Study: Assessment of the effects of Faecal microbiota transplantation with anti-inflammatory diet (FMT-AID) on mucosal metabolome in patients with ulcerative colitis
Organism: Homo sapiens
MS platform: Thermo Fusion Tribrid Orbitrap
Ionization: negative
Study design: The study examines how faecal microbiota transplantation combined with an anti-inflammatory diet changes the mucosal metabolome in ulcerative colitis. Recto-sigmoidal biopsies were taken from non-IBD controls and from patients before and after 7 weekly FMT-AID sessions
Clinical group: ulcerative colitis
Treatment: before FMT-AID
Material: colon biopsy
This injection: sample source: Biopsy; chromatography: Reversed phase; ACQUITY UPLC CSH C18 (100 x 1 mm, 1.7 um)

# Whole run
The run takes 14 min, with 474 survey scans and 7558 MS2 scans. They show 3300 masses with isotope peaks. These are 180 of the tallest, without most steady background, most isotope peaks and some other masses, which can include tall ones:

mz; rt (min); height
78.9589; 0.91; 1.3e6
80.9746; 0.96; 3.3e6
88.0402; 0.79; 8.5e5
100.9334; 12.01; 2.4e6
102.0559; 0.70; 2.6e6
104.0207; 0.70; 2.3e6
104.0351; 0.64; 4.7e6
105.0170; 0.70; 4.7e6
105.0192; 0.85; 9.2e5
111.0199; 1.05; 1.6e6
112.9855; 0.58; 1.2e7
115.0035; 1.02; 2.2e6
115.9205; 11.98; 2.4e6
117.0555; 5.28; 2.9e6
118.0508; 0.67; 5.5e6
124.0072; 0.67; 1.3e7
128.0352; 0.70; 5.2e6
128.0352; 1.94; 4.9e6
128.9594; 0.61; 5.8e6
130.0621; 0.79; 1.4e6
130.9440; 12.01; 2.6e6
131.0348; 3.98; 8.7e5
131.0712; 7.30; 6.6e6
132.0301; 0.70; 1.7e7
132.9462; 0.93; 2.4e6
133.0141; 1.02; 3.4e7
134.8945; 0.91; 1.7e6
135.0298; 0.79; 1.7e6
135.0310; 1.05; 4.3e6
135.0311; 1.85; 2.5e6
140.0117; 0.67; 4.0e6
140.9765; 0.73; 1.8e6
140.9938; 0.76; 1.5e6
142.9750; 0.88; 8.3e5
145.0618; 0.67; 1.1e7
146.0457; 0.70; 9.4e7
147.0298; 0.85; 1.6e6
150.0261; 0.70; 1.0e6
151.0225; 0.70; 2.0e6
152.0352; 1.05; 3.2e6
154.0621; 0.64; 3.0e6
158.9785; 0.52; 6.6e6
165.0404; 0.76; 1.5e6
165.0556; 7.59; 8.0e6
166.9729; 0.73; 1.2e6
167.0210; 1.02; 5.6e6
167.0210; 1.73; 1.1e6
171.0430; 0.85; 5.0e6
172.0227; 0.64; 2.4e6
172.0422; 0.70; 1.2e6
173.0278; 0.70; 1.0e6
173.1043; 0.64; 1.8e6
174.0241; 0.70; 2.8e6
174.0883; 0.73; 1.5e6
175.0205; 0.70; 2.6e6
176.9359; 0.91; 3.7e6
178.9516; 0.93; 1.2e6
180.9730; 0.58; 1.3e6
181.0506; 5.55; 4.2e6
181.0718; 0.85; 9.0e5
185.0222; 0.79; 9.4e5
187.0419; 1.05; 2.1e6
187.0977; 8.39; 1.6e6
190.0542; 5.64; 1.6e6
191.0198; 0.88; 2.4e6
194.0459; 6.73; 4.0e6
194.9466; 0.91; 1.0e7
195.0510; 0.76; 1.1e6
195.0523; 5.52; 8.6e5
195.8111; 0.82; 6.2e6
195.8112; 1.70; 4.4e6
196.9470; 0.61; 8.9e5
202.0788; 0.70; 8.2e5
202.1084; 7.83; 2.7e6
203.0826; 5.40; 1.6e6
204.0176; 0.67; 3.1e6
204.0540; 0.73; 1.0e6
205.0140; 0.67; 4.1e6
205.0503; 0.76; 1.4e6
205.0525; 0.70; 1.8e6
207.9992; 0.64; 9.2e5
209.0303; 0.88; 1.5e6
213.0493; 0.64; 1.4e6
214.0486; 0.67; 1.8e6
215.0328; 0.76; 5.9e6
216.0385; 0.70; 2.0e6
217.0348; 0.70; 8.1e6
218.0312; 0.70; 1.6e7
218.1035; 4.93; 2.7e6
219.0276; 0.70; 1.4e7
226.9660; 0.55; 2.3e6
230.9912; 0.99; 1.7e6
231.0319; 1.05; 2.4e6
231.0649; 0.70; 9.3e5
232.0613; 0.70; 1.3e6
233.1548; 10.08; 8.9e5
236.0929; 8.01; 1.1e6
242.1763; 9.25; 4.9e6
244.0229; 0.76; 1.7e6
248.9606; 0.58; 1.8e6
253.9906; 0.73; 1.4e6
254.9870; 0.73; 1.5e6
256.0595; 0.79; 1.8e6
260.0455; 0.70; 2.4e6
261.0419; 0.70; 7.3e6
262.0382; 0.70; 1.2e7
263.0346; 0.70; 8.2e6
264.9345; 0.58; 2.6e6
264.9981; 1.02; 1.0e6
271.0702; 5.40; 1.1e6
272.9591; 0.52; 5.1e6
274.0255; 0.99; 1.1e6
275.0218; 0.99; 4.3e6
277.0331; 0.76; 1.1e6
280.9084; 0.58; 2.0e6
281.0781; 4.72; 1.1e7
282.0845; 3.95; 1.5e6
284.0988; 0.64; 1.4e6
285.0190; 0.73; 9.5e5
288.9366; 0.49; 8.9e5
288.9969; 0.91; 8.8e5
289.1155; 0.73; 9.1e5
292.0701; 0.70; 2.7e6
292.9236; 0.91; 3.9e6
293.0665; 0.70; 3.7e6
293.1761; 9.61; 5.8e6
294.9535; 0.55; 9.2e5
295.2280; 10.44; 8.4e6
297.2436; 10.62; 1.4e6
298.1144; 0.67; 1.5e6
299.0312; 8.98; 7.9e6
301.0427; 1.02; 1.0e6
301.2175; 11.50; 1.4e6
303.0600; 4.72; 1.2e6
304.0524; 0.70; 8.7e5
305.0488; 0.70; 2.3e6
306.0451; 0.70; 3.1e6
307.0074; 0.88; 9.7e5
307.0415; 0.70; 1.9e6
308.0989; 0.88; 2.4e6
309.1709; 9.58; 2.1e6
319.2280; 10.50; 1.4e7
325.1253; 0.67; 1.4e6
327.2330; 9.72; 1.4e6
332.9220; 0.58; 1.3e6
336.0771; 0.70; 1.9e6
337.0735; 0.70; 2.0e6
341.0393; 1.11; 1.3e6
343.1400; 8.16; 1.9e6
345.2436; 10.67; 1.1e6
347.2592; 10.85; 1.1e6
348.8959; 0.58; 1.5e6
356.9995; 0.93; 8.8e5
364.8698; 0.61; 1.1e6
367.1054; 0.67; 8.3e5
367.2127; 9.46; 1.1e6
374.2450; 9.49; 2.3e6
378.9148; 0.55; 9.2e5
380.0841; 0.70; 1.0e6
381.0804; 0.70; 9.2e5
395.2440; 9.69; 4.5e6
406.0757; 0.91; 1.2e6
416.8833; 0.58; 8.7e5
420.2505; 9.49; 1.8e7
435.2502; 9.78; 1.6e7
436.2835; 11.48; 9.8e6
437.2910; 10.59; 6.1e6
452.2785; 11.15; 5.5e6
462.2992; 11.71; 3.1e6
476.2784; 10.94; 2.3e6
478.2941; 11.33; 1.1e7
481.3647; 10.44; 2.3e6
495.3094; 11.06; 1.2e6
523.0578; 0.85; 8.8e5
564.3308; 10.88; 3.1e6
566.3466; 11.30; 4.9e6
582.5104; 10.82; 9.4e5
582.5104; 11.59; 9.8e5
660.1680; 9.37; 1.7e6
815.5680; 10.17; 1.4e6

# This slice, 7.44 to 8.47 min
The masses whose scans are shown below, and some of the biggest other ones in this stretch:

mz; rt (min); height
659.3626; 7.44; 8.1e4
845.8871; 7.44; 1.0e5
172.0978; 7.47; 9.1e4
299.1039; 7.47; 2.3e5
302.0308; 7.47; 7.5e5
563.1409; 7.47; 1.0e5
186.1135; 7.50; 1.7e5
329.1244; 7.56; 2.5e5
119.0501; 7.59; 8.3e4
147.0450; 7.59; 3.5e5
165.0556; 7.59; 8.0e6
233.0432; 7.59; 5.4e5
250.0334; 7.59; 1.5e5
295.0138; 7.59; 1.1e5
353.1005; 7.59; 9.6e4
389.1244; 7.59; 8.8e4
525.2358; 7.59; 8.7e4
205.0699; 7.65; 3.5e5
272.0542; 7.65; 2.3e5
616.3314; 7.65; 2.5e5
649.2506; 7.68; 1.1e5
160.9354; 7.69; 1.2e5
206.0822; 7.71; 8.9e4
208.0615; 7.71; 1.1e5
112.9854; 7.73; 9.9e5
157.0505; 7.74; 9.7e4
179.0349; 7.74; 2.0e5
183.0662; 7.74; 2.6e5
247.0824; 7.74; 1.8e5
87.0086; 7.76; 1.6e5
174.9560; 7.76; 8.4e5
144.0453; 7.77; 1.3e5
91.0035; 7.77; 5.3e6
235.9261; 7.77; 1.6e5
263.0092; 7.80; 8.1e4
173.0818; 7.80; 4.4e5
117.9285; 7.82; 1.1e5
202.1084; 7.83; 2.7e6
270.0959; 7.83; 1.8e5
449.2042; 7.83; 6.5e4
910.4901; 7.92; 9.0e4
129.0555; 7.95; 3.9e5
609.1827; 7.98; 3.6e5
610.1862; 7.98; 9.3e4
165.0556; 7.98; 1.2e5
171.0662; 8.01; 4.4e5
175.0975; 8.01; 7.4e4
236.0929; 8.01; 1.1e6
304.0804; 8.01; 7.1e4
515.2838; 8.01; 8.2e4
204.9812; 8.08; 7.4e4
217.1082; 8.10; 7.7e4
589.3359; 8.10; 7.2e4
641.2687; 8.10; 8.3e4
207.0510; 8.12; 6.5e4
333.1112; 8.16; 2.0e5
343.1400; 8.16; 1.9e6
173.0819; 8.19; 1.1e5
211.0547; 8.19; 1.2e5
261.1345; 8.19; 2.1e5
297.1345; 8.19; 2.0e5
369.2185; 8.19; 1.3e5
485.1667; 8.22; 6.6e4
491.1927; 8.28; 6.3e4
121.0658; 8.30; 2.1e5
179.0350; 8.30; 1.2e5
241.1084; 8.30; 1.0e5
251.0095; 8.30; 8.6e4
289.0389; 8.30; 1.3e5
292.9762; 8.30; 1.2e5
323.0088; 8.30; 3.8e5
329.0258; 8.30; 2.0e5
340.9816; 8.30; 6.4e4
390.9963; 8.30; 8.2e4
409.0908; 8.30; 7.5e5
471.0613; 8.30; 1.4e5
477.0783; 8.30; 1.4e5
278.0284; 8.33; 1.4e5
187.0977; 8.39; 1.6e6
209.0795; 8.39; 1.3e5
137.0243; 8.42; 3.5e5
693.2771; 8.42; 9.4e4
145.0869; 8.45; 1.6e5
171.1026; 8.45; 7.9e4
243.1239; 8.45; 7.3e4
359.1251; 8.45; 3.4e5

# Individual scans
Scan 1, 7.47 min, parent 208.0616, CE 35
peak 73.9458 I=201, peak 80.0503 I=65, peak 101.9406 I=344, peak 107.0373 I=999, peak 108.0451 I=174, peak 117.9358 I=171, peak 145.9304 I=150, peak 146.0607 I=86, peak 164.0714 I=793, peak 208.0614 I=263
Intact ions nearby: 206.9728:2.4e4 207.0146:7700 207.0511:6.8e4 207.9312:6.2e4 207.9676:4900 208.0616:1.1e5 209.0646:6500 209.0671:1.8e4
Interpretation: Tentatively 2-hydroxy-5-(propanoylamino)benzoic acid, CCC(=O)Nc1ccc(O)c(C(=O)O)c1 (C10H11NO4, [M-H]-). Estimated probability 0.64. Likely class: Benzene and substituted derivatives.
Annotated peaks: 208.0614 precursor; 164.0714 C9H10NO2- loss of CO2; 146.0607 C9H8NO- loss of CH2O3; 108.0451 C6H6NO- loss of C4H4O3; 107.0373 C6H5NO-•; 80.0503 C5H6N- loss of C5H4O4
Structure candidates for C10H11NO4 [M-H]-, most likely first: 0.64 2-hydroxy-5-(propanoylamino)benzoic acid, CCC(=O)Nc1ccc(O)c(C(=O)O)c1; 0.36 not listed

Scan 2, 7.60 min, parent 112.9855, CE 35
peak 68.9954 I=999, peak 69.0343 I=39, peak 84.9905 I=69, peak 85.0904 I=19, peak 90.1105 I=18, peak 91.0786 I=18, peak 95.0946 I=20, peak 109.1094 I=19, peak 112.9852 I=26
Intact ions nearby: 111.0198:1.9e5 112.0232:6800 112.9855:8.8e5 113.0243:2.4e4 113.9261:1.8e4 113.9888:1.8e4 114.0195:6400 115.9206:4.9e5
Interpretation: Likely Trifluoroacetic acid, O=C(O)C(F)(F)F (C2HF3O2, [M-H]-). Estimated probability 0.81. Likely class: Carboxylic acids and derivatives.
Annotated peaks: 112.9852 precursor; 84.9905 CF3O- loss of CO; 68.9954 CF3- loss of CO2
Structure candidates for C2HF3O2 [M-H]-, most likely first: 0.81 Trifluoroacetic acid, O=C(O)C(F)(F)F; 0.19 not listed

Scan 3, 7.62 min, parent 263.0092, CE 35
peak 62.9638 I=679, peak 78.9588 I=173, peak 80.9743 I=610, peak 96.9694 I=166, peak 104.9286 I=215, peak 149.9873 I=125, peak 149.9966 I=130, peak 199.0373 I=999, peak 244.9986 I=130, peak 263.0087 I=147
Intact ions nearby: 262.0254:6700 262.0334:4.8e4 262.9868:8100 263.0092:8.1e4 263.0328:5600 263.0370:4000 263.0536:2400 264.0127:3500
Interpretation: Formula candidates: C5H13O8P2-, score 0.93. The first would be C5H14O8P2 as [M-H]-. If C5H13O8P2-: fragment formulas: 244.9986 C5H11O7P2-, 96.9694 H2O4P-, 80.9743 H2O3P-, 78.9588 O3P-. Losses from the precursor: H2O to 244.9986.

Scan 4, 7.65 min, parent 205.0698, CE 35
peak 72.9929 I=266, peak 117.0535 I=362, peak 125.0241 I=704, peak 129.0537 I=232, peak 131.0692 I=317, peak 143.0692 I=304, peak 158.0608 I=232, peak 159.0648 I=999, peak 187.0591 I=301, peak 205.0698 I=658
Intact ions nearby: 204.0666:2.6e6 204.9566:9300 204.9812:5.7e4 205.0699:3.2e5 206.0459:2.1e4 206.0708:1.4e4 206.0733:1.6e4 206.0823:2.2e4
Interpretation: Ion formula C11H10NO3-; adduct and structure open. What was isolated is the M+1 isotope of that ion.

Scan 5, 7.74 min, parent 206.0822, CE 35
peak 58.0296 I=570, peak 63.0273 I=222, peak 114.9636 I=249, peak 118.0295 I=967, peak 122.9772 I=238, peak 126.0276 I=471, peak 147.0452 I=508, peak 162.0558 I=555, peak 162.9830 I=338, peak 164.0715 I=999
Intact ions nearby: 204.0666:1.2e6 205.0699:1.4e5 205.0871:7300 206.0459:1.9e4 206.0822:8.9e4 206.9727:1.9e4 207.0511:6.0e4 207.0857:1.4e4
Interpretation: Tentatively N-acetylphenylalanine, CC(=O)NC(Cc1ccccc1)C(=O)O (C11H13NO3, [M-H]-). Estimated probability 0.69.
Annotated peaks: 164.0715 C9H10NO2- loss of C2H2O; 162.0558 C9H8NO2- loss of C2H4O; 147.0452 C9H7O2- loss of C2H5NO; 118.0295 C7H4NO- loss of C4H8O2; 58.0296 C2H4NO- loss of C9H8O2
Structure candidates for C11H13NO3 [M-H]-, most likely first: 0.69 N-acetylphenylalanine, CC(=O)NC(Cc1ccccc1)C(=O)O; 0.31 not listed

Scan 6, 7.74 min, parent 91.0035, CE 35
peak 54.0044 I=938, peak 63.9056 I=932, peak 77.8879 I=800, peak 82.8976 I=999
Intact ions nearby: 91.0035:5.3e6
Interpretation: Reads as inorganic or metal-containing ion. Estimated probability 0.65.

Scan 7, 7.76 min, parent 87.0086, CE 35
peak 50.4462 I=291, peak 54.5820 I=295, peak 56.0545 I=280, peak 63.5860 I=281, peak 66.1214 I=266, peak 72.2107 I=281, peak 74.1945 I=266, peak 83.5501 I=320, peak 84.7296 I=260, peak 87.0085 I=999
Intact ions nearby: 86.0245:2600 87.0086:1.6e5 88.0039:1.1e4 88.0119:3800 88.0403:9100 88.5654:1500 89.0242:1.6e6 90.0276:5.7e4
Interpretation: Tentative composition C3H3O3-. This scan alone may not settle the call. Some main peaks are unassigned, so the spectrum may be mixed.

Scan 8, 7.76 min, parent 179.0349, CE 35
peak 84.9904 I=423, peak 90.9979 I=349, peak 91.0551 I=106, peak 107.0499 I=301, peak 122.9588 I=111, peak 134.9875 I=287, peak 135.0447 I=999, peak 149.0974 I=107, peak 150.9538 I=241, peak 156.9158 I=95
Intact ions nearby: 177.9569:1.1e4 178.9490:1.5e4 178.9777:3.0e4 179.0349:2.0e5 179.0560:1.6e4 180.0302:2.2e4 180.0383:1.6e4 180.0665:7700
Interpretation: Likely formula C9H8O4 ([M-H]-, ion C9H7O4-). Some main peaks are unassigned, so the spectrum may be mixed.

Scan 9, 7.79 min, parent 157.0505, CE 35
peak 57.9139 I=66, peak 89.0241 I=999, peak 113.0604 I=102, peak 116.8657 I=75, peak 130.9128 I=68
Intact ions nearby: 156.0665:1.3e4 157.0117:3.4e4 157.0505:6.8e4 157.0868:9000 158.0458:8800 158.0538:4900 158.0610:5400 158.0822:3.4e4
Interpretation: Likely formula C7H10O4 ([M-H]-, ion C7H9O4-). Estimated probability 0.74.
Annotated peaks: 113.0604 C6H9O2- loss of CO2; 89.0241 C3H5O3- loss of C4H4O

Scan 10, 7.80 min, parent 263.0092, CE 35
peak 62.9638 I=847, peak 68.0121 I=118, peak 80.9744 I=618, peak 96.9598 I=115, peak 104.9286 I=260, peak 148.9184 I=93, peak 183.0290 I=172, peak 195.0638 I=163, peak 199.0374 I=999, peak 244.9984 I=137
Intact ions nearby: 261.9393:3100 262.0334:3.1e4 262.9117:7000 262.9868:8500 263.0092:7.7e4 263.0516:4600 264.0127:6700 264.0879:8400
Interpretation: Formula candidates: C5H13O8P2-, score 0.93. The first would be C5H14O8P2 as [M-H]-. If C5H13O8P2-: fragment formulas: 244.9984 C5H11O7P2-, 80.9744 H2O3P-. Losses from the precursor: H2O to 244.9984.

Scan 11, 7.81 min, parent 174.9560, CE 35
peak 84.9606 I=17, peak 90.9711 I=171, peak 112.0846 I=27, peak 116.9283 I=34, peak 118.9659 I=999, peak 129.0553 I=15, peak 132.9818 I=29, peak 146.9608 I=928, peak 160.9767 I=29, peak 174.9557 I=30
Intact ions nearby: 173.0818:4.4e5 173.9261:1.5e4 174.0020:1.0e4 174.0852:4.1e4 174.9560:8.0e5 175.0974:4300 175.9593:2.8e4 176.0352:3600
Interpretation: Likely calcium adduct ion: CaC3H3O6-. Estimated probability 0.89.

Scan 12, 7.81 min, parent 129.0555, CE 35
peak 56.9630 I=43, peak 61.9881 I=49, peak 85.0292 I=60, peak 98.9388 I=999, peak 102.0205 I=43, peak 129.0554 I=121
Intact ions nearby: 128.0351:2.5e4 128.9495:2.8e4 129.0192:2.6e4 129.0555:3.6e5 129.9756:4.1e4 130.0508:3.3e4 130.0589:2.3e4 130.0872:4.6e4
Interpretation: Tentative composition C6H9O3-. Possibly formed in the source. Some main peaks are unassigned, so the spectrum may be mixed.

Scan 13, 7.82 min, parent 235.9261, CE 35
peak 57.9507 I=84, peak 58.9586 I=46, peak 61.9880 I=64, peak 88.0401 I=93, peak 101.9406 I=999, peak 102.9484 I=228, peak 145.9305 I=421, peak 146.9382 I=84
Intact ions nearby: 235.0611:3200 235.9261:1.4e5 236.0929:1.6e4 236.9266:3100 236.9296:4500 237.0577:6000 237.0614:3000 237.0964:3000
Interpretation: Reads as inorganic or metal-containing ion. Estimated probability 0.80.

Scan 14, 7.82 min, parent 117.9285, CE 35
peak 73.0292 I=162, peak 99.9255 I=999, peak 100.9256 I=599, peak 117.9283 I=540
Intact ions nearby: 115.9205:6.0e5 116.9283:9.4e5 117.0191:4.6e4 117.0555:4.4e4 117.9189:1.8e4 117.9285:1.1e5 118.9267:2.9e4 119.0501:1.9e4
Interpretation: Reads as inorganic or metal-containing ion. Estimated probability 0.80.

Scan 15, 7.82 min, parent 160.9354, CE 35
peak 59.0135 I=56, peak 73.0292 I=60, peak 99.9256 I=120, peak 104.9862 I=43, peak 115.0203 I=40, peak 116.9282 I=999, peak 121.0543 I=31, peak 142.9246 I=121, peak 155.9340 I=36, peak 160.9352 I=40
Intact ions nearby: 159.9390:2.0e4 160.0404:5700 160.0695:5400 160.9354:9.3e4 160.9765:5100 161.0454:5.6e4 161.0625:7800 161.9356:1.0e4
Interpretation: Reads as inorganic or metal-containing ion. Estimated probability 0.80.

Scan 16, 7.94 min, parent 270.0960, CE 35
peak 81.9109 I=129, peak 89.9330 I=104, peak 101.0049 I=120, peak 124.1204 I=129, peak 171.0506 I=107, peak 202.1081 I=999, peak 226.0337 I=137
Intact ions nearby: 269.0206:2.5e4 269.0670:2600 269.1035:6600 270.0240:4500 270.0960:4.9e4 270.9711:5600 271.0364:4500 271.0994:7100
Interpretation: Likely formula C9H17NO4 ([M-H+HCOONa]-, ion C10H17NNaO6-). Estimated probability 0.93. Likely class: Carboxylic acids and derivatives. Another ion of the same compound would help confirm this.
Annotated peaks: 226.0337 C7H9NNaO6- loss of C3H8; 202.1081 C9H16NO4- loss of CHNaO2

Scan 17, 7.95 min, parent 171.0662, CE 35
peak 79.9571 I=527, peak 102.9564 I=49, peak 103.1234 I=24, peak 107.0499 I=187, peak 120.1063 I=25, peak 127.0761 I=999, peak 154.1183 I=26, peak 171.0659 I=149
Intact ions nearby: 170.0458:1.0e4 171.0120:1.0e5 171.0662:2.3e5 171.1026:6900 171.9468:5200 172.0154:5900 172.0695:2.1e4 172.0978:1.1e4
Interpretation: Likely formula C8H12O4 ([M-H]-, ion C8H11O4-). Estimated probability 0.99.
Annotated peaks: 171.0659 precursor; 127.0761 C7H11O2- loss of CO2; 107.0499 C7H7O- loss of CH2O2 + H2O
Structure candidates for C8H12O4 [M-H]-, most likely first: 0.23 1,4-Cyclohexanedicarboxylic acid, O=C(O)C1CCC(C(=O)O)CC1; 0.07 1,2-Cyclohexanedicarboxylic acid, O=C(O)C1CCCCC1C(=O)O; 0.06 1,3-Cyclohexanedicarboxylic acid, O=C(O)C1CCCC(C(=O)O)C1; 0.03 cyclohexane-1,1-dicarboxylic acid, O=C(O)C1(C(=O)O)CCCCC1; 0.61 not listed

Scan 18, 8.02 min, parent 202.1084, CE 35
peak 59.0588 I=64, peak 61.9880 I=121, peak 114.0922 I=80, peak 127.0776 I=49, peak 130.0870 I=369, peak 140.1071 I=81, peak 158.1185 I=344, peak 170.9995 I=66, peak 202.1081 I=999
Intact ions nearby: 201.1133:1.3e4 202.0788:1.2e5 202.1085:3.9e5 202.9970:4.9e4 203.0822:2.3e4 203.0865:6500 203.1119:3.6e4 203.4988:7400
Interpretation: Appears at about the same time as scan 16, and together they fit one molecule, C9H17NO4, as [M-H+HCOONa]- there and [M-H]- here. So this ion is probably C9H16NO4-.
Annotated peaks: 202.1081 precursor; 158.1185 C8H16NO2- loss of CO2; 140.1071 C8H14NO- loss of CH2O3; 130.0870 C6H12NO2- loss of C3H4O2; 114.0922 C6H12NO- loss of C3H4O3

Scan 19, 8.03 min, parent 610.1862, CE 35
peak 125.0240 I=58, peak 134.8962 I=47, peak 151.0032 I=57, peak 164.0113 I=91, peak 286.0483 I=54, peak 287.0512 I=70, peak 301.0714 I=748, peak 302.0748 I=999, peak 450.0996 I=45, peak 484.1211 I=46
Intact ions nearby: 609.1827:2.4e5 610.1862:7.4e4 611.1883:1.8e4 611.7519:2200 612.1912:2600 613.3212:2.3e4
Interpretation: Ion formula C28H33O15-; adduct and structure open. What was isolated is the M+1 isotope of that ion.

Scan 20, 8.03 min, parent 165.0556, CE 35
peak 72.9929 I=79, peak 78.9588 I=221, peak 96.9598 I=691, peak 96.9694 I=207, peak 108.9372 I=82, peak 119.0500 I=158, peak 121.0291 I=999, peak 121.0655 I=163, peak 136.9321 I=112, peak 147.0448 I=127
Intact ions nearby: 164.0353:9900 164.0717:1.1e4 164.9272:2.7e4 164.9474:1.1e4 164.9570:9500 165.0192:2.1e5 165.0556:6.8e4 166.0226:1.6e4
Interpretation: Ion formula C9H9O3-; adduct and structure open. Estimated probability 1.00.
Annotated peaks: 147.0448 C9H7O2- loss of H2O; 121.0655 C8H9O- loss of CO2; 121.0291 C7H5O2- loss of C2H4O; 119.0500 C8H7O- loss of CH2O2; 72.9929 C2HO3- loss of C7H8

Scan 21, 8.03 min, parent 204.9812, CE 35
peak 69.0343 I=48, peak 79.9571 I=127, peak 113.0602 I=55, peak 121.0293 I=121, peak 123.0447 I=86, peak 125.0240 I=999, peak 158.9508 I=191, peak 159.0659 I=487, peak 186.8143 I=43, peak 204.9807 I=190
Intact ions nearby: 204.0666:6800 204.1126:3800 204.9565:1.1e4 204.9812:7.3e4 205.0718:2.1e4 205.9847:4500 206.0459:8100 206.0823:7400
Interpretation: Ion formula C6H5O6S-; adduct and structure open. Estimated probability 1.00. Likely class: Organic sulfuric acids and derivatives.
Annotated peaks: 204.9807 precursor; 125.0240 C6H5O3- loss of SO3; 69.0343 C4H5O- loss of C2O5S

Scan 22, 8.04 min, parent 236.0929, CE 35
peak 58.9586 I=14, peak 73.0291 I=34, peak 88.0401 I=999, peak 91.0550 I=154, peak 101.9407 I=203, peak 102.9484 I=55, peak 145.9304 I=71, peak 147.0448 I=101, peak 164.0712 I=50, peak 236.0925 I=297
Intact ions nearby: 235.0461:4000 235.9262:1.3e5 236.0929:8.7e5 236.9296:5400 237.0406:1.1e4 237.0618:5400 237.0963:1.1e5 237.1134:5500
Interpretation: Level 2: N-lactoyl-phenylalanine | C12H15NO4 | [M-H]- | CC(O)C(=O)NC(Cc1ccccc1)C(=O)O. Belongs to Organic acids and derivatives > Carboxylic acids and derivatives.
Annotated peaks: 236.0925 precursor; 164.0712 C9H10NO2- (piece *NC(Cc1ccccc1)C(=O)O); 147.0448 C9H7O2- (piece *C(Cc1ccccc1)C(=O)O); 91.0550 C7H7- (piece *Cc1ccccc1); 88.0401 C3H6NO2- loss of C9H8O2; 73.0291 C3H5O2- loss of C9H9NO2

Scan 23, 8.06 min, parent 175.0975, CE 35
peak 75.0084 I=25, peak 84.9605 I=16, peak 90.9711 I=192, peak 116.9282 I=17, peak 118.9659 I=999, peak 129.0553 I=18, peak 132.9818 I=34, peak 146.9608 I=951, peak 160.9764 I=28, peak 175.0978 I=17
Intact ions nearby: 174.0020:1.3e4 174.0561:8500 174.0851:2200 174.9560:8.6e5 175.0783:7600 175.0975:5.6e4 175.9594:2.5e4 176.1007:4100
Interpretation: Reads as inorganic or metal-containing ion. Estimated probability 0.80. The spectrum may be mixed.

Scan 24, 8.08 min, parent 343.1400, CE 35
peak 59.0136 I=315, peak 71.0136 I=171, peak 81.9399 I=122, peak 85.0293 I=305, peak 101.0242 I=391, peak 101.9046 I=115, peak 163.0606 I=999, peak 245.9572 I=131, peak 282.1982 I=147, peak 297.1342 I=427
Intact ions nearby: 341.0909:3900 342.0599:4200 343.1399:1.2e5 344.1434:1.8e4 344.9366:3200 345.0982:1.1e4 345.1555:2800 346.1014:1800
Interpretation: Ion formula C16H23O8-; adduct and structure open. Estimated probability 1.00.
Annotated peaks: 297.1342 C15H21O6- loss of CH2O2; 163.0606 C6H11O5- loss of C10H12O3; 101.0242 C4H5O3-; 85.0293 C4H5O2-; 71.0136 C3H3O2-; 59.0136 C2H3O2-

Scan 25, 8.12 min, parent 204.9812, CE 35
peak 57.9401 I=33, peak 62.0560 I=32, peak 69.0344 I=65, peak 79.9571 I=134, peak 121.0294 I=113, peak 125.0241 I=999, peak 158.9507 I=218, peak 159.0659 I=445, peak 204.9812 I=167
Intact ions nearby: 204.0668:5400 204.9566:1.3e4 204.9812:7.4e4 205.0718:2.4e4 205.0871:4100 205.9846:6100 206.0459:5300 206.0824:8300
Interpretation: Ion formula C6H5O6S-; adduct and structure open. Estimated probability 1.00. Likely class: Organic sulfuric acids and derivatives.
Annotated peaks: 204.9812 precursor; 125.0241 C6H5O3- loss of SO3; 69.0344 C4H5O- loss of C2O5S

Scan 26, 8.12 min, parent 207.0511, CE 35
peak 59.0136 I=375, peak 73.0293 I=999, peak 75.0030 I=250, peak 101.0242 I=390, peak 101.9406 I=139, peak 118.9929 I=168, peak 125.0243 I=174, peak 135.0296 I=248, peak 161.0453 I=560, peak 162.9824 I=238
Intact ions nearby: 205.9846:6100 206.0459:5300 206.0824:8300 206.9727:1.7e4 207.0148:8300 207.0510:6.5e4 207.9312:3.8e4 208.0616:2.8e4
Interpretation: Ion formula C7H11O7-; adduct and structure open. Estimated probability 1.00. Likely class: Organooxygen compounds.
Annotated peaks: 161.0453 C6H9O5- loss of CH2O2; 135.0296 C4H7O5- loss of C3H4O2; 125.0243 C6H5O3-; 101.0242 C4H5O3- loss of C3H6O4; 73.0293 C3H5O2- loss of C4H6O5; 59.0136 C2H3O2- loss of C5H8O5

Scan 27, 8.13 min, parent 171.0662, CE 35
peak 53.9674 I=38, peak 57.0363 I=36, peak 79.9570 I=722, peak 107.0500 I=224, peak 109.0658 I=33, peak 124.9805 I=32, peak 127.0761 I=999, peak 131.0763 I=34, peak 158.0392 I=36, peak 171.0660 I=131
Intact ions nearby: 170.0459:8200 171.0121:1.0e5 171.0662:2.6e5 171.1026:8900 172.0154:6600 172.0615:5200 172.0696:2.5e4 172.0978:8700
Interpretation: Likely formula C8H12O4 ([M-H]-, ion C8H11O4-). Estimated probability 0.98.
Annotated peaks: 171.0660 precursor; 127.0761 C7H11O2- loss of CO2; 107.0500 C7H7O- loss of CH2O2 + H2O
Structure candidates for C8H12O4 [M-H]-, most likely first: 0.23 1,4-Cyclohexanedicarboxylic acid, O=C(O)C1CCC(C(=O)O)CC1; 0.07 1,2-Cyclohexanedicarboxylic acid, O=C(O)C1CCCCC1C(=O)O; 0.06 1,3-Cyclohexanedicarboxylic acid, O=C(O)C1CCCC(C(=O)O)C1; 0.03 cyclohexane-1,1-dicarboxylic acid, O=C(O)C1(C(=O)O)CCCCC1; 0.61 not listed

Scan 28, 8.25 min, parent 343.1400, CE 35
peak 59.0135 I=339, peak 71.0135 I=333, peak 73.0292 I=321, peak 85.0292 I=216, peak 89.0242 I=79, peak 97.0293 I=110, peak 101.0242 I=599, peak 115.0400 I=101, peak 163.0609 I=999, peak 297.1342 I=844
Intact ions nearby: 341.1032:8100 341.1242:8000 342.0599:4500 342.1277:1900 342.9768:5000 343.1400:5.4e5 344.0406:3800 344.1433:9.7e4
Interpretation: Level 3: related to the [M+HCOO]- ion of 2-Phenylethyl D-rutinoside, CC1OC(OCC2OC(OCCc3ccccc3)C(O)C(O)C2O)C(O)C(O)C1O, with -C5H8O4 (-132.0423 Da). Formula C15H22O6, [M+HCOO]-. The formula is firmer than the structure.
Annotated peaks: 297.1342 C15H21O6- loss of CH2O2; 163.0609 C6H11O5- loss of C10H12O3; 115.0400 C5H7O3-; 101.0242 C4H5O3-; 89.0242 C3H5O3-; 85.0292 C4H5O2-; 73.0292 C3H5O2-; 71.0135 C3H3O2-; 59.0135 C2H3O2-

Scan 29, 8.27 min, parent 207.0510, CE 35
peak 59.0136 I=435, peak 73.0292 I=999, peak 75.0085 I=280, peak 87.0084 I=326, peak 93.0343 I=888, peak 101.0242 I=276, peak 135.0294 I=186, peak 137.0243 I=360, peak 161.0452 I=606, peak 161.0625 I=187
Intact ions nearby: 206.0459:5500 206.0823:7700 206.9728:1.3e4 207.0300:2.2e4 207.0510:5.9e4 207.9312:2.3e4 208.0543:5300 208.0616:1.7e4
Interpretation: Ion formula C7H11O7-; adduct and structure open. Estimated probability 1.00.
Annotated peaks: 161.0452 C6H9O5- loss of CH2O2; 135.0294 C4H7O5- loss of C3H4O2; 101.0242 C4H5O3- loss of C3H6O4; 93.0343 C6H5O-; 87.0084 C3H3O3- loss of C4H8O4; 75.0085 C2H3O3- loss of C5H8O4; 73.0292 C3H5O2- loss of C4H6O5; 59.0136 C2H3O2- loss of C5H8O5

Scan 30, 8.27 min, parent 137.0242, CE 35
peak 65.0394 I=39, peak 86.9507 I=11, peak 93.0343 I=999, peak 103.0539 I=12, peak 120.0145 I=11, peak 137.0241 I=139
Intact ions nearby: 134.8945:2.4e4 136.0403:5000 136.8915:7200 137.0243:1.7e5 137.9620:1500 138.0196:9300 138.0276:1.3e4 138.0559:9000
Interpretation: Likely formula C7H6O3 ([M-H]-, ion C7H5O3-). Estimated probability 0.98.
Annotated peaks: 137.0241 precursor; 93.0343 C6H5O- loss of CO2
Structure candidates for C7H6O3 [M-H]-, most likely first: 0.37 Salicylic acid, O=C(O)c1ccccc1O; 0.10 4-Hydroxybenzoic acid, O=C(O)c1ccc(O)cc1; 0.04 3-(furan-3-yl)prop-2-enoic acid, O=C(O)C=Cc1ccoc1; 0.49 not listed

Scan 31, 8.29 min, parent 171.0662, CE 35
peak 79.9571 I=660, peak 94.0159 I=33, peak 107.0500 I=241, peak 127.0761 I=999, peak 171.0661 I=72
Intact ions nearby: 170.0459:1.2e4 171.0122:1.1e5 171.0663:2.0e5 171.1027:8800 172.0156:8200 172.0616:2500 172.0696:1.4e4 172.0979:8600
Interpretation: Likely formula C8H12O4 ([M-H]-, ion C8H11O4-). Estimated probability 0.99.
Annotated peaks: 171.0661 precursor; 127.0761 C7H11O2- loss of CO2; 107.0500 C7H7O- loss of CH2O2 + H2O
Structure candidates for C8H12O4 [M-H]-, most likely first: 0.23 1,4-Cyclohexanedicarboxylic acid, O=C(O)C1CCC(C(=O)O)CC1; 0.07 1,2-Cyclohexanedicarboxylic acid, O=C(O)C1CCCCC1C(=O)O; 0.06 1,3-Cyclohexanedicarboxylic acid, O=C(O)C1CCCC(C(=O)O)C1; 0.03 cyclohexane-1,1-dicarboxylic acid, O=C(O)C1(C(=O)O)CCCCC1; 0.61 not listed

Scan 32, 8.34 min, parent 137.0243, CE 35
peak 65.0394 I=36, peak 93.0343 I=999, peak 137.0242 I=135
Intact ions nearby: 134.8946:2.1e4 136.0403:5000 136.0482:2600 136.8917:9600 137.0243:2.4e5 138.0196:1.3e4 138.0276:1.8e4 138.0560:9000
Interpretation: Likely formula C7H6O3 ([M-H]-, ion C7H5O3-). Estimated probability 0.91.
Annotated peaks: 137.0242 precursor; 93.0343 C6H5O- loss of CO2
Structure candidates for C7H6O3 [M-H]-, most likely first: 0.39 Salicylic acid, O=C(O)c1ccccc1O; 0.13 4-Hydroxybenzoic acid, O=C(O)c1ccc(O)cc1; 0.04 5-oxocyclohexa-1,3-diene-1-carboxylic acid, O=C1C=CC=C(C(=O)O)C1; 0.44 not listed

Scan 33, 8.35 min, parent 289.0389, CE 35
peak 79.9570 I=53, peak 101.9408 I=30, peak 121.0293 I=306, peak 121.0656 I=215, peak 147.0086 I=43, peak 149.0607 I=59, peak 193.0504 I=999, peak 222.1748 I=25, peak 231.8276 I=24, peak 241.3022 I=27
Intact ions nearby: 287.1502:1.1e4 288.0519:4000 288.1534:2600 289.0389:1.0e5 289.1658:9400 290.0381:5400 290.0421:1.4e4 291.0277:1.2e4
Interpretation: Precursor ion composition C11H13O7S-; no structure assigned.
Annotated peaks: 193.0504 C10H9O4- loss of CH4O3S; 149.0607 C9H9O2- loss of C2H4O5S; 121.0656 C8H9O- loss of C3H4O6S; 121.0293 C7H5O2- loss of C4H8O5S

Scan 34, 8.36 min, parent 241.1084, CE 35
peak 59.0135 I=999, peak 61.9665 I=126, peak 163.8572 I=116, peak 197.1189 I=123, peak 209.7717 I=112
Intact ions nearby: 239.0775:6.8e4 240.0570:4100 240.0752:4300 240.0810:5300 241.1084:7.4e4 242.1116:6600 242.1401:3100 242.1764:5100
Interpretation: Likely formula C12H18O5 ([M-H]-, ion C12H17O5-). Estimated probability 0.79.
Annotated peaks: 59.0135 C2H3O2- loss of C10H14O3

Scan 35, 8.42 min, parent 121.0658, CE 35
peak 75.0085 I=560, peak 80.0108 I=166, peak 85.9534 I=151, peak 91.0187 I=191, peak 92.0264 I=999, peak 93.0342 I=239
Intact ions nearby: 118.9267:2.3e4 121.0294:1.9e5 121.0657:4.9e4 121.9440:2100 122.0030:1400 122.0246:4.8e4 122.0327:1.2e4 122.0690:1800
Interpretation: Elutes with scan 33, which has this ion among its fragments, so it may be a piece broken off in the ion source. Going by this scan only: Ion formula C8H9O-; adduct and structure open. Estimated probability 0.98.
Annotated peaks: 93.0342 C6H5O- loss of C2H4; 92.0264 C6H4O-•

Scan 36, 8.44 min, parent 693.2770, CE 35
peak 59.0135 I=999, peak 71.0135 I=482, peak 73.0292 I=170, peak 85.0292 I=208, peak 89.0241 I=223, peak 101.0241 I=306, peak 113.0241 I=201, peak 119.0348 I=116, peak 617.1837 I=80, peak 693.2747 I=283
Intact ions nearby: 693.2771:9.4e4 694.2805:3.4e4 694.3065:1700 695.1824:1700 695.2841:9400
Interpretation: Tentative composition C34H45O15-. Estimated probability 0.78.
Annotated peaks: 693.2747 precursor; 119.0348 C4H7O4-; 113.0241 C5H5O3-; 101.0241 C4H5O3-; 89.0241 C3H5O3-; 85.0292 C4H5O2-; 73.0292 C3H5O2-; 71.0135 C3H3O2-; 59.0135 C2H3O2-
Structure candidates, most likely first: 0.39 Nomilin glucoside, CC(=O)OC1CC(=O)OC(C)(C)C2CC(=O)C3(C)C(CCC(C)(C(OC4OC(CO)C(O)C(O)C4O)c4ccoc4)C34OC4C(=O)O)C12C as [M-H]-; 0.04 COC(=O)C1(C)C(C2(C)C=CC(=O)C(C)(C)C2COC2OC(CO)C(O)C(O)C2O)CCC2(C)C(c3ccoc3)OC(=O)C3OC321 as [M+HCOO]-; 0.57 not listed

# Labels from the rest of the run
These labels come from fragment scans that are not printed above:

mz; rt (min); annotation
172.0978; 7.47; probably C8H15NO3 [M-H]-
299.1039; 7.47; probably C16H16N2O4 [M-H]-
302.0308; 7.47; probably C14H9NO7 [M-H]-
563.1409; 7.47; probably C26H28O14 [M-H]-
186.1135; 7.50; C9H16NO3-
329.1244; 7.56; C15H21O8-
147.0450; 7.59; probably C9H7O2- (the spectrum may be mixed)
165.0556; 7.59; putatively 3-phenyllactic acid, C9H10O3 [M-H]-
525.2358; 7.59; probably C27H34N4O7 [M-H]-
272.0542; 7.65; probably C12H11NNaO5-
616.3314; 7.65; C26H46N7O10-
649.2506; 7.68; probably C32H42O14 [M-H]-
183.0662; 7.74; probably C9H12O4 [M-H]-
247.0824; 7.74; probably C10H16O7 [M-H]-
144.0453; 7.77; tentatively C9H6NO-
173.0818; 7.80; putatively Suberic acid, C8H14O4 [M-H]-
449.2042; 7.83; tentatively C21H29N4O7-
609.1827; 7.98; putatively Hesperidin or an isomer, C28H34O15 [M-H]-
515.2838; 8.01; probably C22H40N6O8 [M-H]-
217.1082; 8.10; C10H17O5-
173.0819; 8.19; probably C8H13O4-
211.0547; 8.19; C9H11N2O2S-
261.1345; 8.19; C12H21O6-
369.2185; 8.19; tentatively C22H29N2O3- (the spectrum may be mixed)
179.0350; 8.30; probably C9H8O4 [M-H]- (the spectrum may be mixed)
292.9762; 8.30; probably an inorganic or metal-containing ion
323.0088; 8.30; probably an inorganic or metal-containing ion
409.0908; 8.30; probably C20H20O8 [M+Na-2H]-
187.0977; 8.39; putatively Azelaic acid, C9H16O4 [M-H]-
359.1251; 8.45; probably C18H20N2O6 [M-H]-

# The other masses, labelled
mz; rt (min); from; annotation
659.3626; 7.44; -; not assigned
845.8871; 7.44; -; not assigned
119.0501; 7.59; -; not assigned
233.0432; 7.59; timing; probably [M-H+HCOONa]- of the molecule that gives 165.0556 (putatively 3-phenyllactic acid)
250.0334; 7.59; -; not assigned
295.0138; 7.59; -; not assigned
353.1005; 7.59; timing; probably [2M+Na-2H]- of the molecule that gives 165.0556 (putatively 3-phenyllactic acid)
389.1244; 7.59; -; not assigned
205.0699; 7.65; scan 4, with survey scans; probably an isotope peak of 204.0666
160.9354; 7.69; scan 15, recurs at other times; probably an inorganic or metal-containing ion (perhaps background, or a peak's tail)
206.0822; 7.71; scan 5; tentatively N-acetylphenylalanine, C11H13NO3 [M-H]-
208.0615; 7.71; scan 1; tentatively 2-hydroxy-5-(propanoylamino)benzoic acid, C10H11NO4 [M-H]-
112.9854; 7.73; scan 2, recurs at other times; likely Trifluoroacetic acid, C2HF3O2 [M-H]-, usually a lab contaminant (perhaps background, or a peak's tail)
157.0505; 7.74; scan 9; probably C7H10O4 [M-H]-
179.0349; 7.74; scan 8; probably C9H8O4 [M-H]- (the spectrum may be mixed)
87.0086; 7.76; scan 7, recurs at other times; tentatively C3H3O3- (the spectrum may be mixed) (perhaps background, or a peak's tail)
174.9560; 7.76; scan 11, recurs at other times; probably a calcium adduct ion (perhaps background, or a peak's tail)
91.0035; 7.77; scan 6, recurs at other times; probably an inorganic or metal-containing ion (perhaps background, or a peak's tail)
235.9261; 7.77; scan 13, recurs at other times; probably an inorganic or metal-containing ion (perhaps background, or a peak's tail)
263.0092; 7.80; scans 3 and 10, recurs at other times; not assigned (perhaps background, or a peak's tail)
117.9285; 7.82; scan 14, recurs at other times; probably an inorganic or metal-containing ion (perhaps background, or a peak's tail)
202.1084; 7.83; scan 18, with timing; probably [M-H]- of the molecule that gives 270.0959 (C9H17NO4)
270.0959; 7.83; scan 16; probably C9H17NO4 [M-H+HCOONa]-
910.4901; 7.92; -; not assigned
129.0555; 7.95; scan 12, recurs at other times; tentatively C6H9O3- (the spectrum may be mixed) (perhaps background, or a peak's tail)
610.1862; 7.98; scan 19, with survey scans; probably an isotope peak of 609.1827
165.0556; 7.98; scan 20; C9H9O3-
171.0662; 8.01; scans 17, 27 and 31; probably C8H12O4 [M-H]-
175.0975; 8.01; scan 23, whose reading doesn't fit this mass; not assigned
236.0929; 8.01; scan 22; putatively N-lactoyl-phenylalanine, C12H15NO4 [M-H]-
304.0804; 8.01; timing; probably [M-H+HCOONa]- of the molecule that gives 236.0929 (putatively N-lactoyl-phenylalanine)
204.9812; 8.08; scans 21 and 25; C6H5O6S-
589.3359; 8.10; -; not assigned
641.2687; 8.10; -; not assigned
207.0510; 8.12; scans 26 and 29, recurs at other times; C7H11O7- (perhaps background, or a peak's tail)
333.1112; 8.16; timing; probably [M+Cl]- of the molecule that gives 343.1400 (C15H22O6)
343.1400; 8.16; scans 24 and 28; probably C15H22O6 [M+HCOO]-
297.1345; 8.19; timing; probably [M-H]- of the molecule that gives 343.1400 (C15H22O6)
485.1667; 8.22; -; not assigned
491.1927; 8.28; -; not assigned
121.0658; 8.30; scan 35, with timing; C8H9O-, probably an in-source fragment of the molecule that gives 289.0389 (C11H13O7S-)
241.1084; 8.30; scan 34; probably C12H18O5 [M-H]-
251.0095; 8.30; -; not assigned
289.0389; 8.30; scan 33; C11H13O7S-
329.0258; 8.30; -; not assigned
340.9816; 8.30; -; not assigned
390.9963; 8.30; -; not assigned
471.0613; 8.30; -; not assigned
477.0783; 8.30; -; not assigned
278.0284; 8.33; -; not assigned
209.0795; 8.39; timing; probably [M+Na-2H]- of the molecule that gives 187.0977 (putatively Azelaic acid)
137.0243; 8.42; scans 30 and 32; probably C7H6O3 [M-H]-
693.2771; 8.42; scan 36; tentatively C34H45O15-
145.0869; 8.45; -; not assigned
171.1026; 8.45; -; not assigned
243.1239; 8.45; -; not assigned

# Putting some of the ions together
- At 7.59 min, 3 masses probably come from one molecule, putatively 3-phenyllactic acid (C9H10O3): 165.0556 [M-H]-, 233.0432 [M-H+HCOONa]- and 353.1005 [2M+Na-2H]-.
- At 7.83 min, 2 masses probably come from one molecule, C9H17NO4: 270.0959 [M-H+HCOONa]- and 202.1084 [M-H]-.
- At 8.01 min, 2 masses probably come from one molecule, putatively N-lactoyl-phenylalanine (C12H15NO4): 236.0929 [M-H]- and 304.0804 [M-H+HCOONa]-.
- At 8.16 min, 3 masses probably come from one molecule, C15H22O6: 343.1400 [M+HCOO]-, 297.1345 [M-H]- and 333.1112 [M+Cl]-.
- At 8.39 min, 2 masses probably come from one molecule, putatively Azelaic acid (C9H16O4): 187.0977 [M-H]- and 209.0795 [M+Na-2H]-.